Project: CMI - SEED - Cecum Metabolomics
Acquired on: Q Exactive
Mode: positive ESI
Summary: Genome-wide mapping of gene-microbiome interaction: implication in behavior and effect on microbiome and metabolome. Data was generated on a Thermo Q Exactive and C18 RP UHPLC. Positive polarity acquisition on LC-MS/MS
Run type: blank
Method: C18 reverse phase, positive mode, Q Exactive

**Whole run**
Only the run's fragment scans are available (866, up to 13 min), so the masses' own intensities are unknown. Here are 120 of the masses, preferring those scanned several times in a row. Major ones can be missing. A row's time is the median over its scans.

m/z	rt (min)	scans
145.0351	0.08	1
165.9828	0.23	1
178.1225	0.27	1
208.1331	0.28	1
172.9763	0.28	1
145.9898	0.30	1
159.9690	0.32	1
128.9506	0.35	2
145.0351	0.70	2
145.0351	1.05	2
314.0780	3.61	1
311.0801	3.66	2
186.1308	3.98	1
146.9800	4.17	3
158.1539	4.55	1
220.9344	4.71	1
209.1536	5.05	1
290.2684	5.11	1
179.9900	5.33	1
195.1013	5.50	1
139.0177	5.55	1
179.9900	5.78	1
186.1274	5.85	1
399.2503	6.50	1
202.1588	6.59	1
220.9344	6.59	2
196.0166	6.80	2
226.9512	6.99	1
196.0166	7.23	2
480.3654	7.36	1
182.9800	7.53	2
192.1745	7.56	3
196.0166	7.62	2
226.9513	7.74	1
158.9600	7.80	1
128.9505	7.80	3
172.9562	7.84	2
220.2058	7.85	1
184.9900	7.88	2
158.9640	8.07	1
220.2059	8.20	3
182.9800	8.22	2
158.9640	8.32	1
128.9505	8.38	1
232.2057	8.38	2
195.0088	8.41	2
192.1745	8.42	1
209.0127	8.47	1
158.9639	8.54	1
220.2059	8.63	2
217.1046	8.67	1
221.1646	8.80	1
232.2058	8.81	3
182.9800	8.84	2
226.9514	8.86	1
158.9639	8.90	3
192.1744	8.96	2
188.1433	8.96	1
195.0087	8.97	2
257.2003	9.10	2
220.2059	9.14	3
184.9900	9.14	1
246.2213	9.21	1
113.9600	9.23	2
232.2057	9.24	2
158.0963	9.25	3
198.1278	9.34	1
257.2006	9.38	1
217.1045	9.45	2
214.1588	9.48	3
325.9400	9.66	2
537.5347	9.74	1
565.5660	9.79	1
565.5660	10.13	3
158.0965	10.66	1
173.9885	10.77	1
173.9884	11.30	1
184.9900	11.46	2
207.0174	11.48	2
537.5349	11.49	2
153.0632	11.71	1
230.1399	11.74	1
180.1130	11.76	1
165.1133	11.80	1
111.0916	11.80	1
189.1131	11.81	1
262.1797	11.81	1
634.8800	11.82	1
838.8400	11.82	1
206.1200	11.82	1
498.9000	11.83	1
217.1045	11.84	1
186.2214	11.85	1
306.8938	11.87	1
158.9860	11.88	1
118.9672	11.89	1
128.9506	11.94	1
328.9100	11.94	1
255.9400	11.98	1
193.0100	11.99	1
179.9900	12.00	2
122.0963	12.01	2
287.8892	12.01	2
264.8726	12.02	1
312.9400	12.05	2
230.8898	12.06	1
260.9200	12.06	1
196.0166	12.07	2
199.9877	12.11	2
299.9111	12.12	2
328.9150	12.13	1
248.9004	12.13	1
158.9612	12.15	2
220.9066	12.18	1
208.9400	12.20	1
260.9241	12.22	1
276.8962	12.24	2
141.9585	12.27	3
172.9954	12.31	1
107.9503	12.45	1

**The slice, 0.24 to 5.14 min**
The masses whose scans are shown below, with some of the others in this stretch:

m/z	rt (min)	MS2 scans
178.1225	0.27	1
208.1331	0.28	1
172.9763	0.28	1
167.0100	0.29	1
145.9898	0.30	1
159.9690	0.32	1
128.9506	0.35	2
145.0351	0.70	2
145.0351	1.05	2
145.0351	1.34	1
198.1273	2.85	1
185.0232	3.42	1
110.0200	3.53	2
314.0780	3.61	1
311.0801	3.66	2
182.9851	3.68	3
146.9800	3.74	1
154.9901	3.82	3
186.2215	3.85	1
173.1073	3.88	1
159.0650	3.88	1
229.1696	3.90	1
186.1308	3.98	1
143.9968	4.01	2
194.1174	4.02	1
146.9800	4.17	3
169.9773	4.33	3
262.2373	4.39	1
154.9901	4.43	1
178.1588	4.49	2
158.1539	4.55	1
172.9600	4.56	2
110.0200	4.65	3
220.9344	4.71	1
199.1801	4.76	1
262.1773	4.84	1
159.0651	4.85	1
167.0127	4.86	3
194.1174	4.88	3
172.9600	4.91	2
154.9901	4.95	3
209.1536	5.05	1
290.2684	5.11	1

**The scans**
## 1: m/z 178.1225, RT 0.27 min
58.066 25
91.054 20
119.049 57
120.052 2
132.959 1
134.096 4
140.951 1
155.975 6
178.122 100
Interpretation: Ion formula C11H16NO+; adduct and structure open. (p = 1.00).
Candidates for C11H16NO [M]+, with the chance of each: (3-formylphenyl)methyl-trimethylazanium, C[N+](C)(C)Cc1cccc(C=O)c1: 20%; (2-formylphenyl)methyl-trimethylazanium, C[N+](C)(C)Cc1ccccc1C=O: 20%; trimethyl(phenacyl)azanium, C[N+](C)(C)CC(=O)c1ccccc1: 16%; (4-formylphenyl)methyl-trimethylazanium, C[N+](C)(C)Cc1ccc(C=O)cc1: 4%; something else: 40%
Peaks: 178.122: C11H16NO+ precursor; 134.096: C9H12N+ (C2H4O lost); 119.049: C8H7O+ (C3H9N lost); 91.054: C7H7+ (C4H9NO lost); 58.066: C3H8N+

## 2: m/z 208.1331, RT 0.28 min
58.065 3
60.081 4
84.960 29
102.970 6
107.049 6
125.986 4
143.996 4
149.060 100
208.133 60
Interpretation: Ion formula C12H18NO2+; adduct and structure open. (p = 1.00).
Peaks: 208.133: C12H18NO2+ precursor; 149.060: C9H9O2+ (C3H9N lost); 107.049: C7H7O+; 60.081: C3H10N+

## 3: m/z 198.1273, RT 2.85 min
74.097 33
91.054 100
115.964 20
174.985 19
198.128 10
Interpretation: Ion formula C14H16N+; adduct and structure open. (p = 1.00).
Peaks: 198.128: C14H16N+ precursor; 91.054: C7H7+

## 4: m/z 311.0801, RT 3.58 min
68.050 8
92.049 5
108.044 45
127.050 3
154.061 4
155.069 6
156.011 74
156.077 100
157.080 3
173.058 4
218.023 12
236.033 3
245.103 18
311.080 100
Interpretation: [M+H]+, C12H14N4O4S, COc1cc(NS(=O)(=O)c2ccc(N)cc2)nc(OC)n1, Sulfadimethoxine [level 2] Ambiguous: Sulfadoxine (COc1ncnc(NS(=O)(=O)c2ccc(N)cc2)c1OC) fits too.
Peaks: 311.080: C12H15N4O4S+ precursor; 245.103: C12H13N4O2+ (H2O2S lost); 218.023: C6H8N3O4S+ (C6H7N lost); 156.077: C6H10N3O2+; 156.011: C6H6NO2S+; 154.061: C6H8N3O2+; 127.050: C5H7N2O2+; 108.044: C6H6NO+; 92.049: C6H6N+

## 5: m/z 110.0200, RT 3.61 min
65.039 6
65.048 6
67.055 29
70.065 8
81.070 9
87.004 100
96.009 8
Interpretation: No confident formula. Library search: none.

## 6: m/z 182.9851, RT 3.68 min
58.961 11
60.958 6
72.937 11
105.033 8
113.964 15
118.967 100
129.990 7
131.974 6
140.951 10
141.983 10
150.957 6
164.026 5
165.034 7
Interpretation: Reads as inorganic or metal-containing ion. (p = 0.80)

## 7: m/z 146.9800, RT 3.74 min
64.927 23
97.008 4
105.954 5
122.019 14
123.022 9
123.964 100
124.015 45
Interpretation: Reads as inorganic or metal-containing ion. A better scan would help confirm this. (p = 0.78)

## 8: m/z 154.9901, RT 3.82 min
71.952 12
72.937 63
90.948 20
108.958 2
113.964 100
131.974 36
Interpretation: Reads as inorganic or metal-containing ion. (p = 0.80)

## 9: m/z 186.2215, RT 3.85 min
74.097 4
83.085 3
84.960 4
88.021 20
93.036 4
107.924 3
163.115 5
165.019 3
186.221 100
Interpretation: Ion formula C12H28N+; adduct and structure open.

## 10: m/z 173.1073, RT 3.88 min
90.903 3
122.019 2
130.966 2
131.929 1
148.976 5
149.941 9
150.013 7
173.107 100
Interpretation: Reads as inorganic or metal-containing ion. A better scan would help confirm this. (p = 0.78)

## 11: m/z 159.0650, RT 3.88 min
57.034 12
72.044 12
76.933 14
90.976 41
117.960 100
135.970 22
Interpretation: Reads as inorganic or metal-containing ion. (p = 0.80)

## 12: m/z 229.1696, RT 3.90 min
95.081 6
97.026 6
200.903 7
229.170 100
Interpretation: Ion formula probably C15H21N2+. Another ion of the same compound would help confirm this.

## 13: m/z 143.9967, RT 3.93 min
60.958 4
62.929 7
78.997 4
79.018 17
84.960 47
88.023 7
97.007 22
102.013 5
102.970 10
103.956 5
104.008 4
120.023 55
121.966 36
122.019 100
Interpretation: Reads as inorganic or metal-containing ion. A better scan would help confirm this. (p = 0.78)

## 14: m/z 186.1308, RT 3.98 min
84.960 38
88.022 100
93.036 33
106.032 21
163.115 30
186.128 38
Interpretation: Likely formula C10H19NS ([M+H]+, ion C10H20NS+).

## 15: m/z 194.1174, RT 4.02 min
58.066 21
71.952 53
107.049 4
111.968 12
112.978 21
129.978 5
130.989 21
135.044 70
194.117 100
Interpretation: Likely formula C11H16NO2 ([M]+, ion C11H16NO2+).

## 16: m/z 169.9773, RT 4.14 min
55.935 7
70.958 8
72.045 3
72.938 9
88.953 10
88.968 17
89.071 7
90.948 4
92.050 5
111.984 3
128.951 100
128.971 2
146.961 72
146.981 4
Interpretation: Reads as inorganic or metal-containing ion. (p = 0.80)

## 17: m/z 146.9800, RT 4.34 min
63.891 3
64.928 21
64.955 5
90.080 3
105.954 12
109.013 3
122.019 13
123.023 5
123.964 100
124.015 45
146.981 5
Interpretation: Reads as inorganic or metal-containing ion. A better scan would help confirm this. (p = 0.78)

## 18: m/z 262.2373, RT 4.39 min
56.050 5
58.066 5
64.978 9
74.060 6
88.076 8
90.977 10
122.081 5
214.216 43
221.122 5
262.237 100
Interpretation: Ion formula C14H32NO3+; adduct and structure open. (p = 0.94). Likely class: Organonitrogen compounds.
Candidates for C14H32NO3 [M]+, with the chance of each: CCCCCCCCCC[N+](O)(CCO)CCO (in silico): 15%; something else: 85%
Peaks: 262.237: C14H32NO3+ precursor; 214.216: C13H28NO+ (CH4O2 lost); 122.081: C4H12NO3+; 88.076: C4H10NO+; 74.060: C3H8NO+; 58.066: C3H8N+; 56.050: C3H6N+

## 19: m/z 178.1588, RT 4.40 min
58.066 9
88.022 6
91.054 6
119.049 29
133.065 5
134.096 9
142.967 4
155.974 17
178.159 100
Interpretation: Ion formula probably C12H20N+.

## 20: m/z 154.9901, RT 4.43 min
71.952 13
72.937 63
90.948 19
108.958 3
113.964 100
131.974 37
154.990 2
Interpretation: Reads as inorganic or metal-containing ion. (p = 0.80)

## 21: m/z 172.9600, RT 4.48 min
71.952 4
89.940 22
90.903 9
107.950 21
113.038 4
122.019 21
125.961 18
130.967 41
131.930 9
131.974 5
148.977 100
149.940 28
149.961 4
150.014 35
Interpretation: Reads as inorganic or metal-containing ion. (p = 0.80)

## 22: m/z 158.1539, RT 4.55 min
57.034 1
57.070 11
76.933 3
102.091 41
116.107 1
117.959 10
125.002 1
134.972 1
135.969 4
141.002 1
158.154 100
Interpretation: Likely formula C9H19NO ([M+H]+, ion C9H20NO+). A better scan would help confirm this. (p = 0.92).
Peaks: 158.154: C9H20NO+ precursor; 102.091: C5H12NO+ (C4H8 lost); 57.070: C4H9+

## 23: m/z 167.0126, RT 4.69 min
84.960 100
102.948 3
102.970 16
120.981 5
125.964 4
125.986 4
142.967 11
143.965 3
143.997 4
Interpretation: Reads as inorganic or metal-containing ion. (p = 0.80)

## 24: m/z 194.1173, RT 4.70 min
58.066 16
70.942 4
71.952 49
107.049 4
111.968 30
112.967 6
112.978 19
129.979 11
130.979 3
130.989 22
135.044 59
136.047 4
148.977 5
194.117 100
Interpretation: Likely formula C11H16NO2 ([M]+, ion C11H16NO2+).

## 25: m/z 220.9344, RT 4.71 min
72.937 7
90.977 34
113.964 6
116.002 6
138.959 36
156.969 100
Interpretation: Reads as inorganic or metal-containing ion. (p = 0.80)

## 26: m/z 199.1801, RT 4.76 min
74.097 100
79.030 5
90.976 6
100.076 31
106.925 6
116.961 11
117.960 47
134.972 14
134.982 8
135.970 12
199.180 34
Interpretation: Likely formula C11H22N2O ([M+H]+, ion C11H23N2O+). (p = 0.75).
Candidates for C11H22N2O [M+H]+, with the chance of each: 3-cyclohexyl-1,1-diethylurea, CCN(CC)C(=O)NC1CCCCC1: 49%; something else: 51%
Peaks: 199.180: C11H23N2O+ precursor; 100.076: C5H10NO+ (C6H13N lost); 74.097: C4H12N+

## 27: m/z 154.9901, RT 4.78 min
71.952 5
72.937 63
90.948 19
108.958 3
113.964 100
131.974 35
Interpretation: Reads as inorganic or metal-containing ion. (p = 0.80)

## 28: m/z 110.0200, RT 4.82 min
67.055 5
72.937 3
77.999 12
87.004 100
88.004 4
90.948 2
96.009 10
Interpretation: Reads as inorganic or metal-containing ion. A better scan would help confirm this. (p = 0.90)

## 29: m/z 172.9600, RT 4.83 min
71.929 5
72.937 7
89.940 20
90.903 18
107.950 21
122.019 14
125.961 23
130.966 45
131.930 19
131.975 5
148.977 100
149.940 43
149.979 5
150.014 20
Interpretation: Reads as inorganic or metal-containing ion. (p = 0.80)

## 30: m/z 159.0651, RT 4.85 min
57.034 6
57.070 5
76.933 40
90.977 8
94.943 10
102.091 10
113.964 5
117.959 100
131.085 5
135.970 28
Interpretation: Reads as inorganic or metal-containing ion. A better scan would help confirm this. (p = 0.78)

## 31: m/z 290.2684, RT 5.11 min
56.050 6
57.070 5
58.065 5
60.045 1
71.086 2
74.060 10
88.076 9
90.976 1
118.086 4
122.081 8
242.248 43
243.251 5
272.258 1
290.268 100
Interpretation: Ion formula C16H36NO3+; adduct and structure open. (p = 0.99).
Peaks: 290.268: C16H36NO3+ precursor; 242.248: C15H32NO+ (CH4O2 lost); 122.081: C4H12NO3+; 118.086: C5H12NO2+; 88.076: C4H10NO+; 74.060: C3H8NO+; 58.065: C3H8N+; 57.070: C4H9+; 56.050: C3H6N+

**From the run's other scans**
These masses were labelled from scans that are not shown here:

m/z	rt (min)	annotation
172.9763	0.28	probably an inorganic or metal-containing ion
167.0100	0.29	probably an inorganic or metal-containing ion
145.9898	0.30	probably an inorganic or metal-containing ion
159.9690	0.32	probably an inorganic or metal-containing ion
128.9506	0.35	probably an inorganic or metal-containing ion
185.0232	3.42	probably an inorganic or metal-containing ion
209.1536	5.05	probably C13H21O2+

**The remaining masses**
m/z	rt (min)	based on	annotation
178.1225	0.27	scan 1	C11H16NO+
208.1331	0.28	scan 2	C12H18NO2+
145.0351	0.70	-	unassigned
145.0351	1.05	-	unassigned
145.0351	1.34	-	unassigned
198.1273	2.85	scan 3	C14H16N+
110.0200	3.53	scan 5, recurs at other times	unassigned (perhaps background, or a peak's tail)
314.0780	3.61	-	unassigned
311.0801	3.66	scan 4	putatively Sulfadimethoxine or an isomer, C12H14N4O4S [M+H]+, often an added standard
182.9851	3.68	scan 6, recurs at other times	probably an inorganic or metal-containing ion (perhaps background, or a peak's tail)
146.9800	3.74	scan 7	probably an inorganic or metal-containing ion
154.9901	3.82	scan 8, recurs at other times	probably an inorganic or metal-containing ion (perhaps background, or a peak's tail)
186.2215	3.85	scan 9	probably C12H28N+
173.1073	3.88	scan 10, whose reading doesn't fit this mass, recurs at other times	unassigned (perhaps background, or a peak's tail)
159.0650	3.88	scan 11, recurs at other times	probably an inorganic or metal-containing ion (perhaps background, or a peak's tail)
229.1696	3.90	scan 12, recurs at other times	tentatively C15H21N2+ (perhaps background, or a peak's tail)
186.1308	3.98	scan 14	probably C10H19NS [M+H]+
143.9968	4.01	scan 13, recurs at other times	probably an inorganic or metal-containing ion (perhaps background, or a peak's tail)
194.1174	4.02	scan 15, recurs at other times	probably C11H16NO2 [M]+ (perhaps background, or a peak's tail)
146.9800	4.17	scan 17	probably an inorganic or metal-containing ion
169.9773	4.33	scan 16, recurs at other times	probably an inorganic or metal-containing ion (perhaps background, or a peak's tail)
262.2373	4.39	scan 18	C14H32NO3+
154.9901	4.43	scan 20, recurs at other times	probably an inorganic or metal-containing ion (perhaps background, or a peak's tail)
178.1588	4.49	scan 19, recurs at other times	tentatively C12H20N+ (perhaps background, or a peak's tail)
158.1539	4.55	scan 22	probably C9H19NO [M+H]+
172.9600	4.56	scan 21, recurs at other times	probably an inorganic or metal-containing ion (perhaps background, or a peak's tail)
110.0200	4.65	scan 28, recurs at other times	probably an inorganic or metal-containing ion (perhaps background, or a peak's tail)
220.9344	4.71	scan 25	probably an inorganic or metal-containing ion
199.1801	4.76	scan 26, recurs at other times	probably C11H22N2O [M+H]+ (perhaps background, or a peak's tail)
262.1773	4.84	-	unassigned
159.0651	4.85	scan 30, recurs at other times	probably an inorganic or metal-containing ion (perhaps background, or a peak's tail)
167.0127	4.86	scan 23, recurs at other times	probably an inorganic or metal-containing ion (perhaps background, or a peak's tail)
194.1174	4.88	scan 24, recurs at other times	probably C11H16NO2 [M]+ (perhaps background, or a peak's tail)
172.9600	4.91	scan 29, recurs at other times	probably an inorganic or metal-containing ion (perhaps background, or a peak's tail)
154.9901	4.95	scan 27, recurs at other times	probably an inorganic or metal-containing ion (perhaps background, or a peak's tail)
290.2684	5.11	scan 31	C16H36NO3+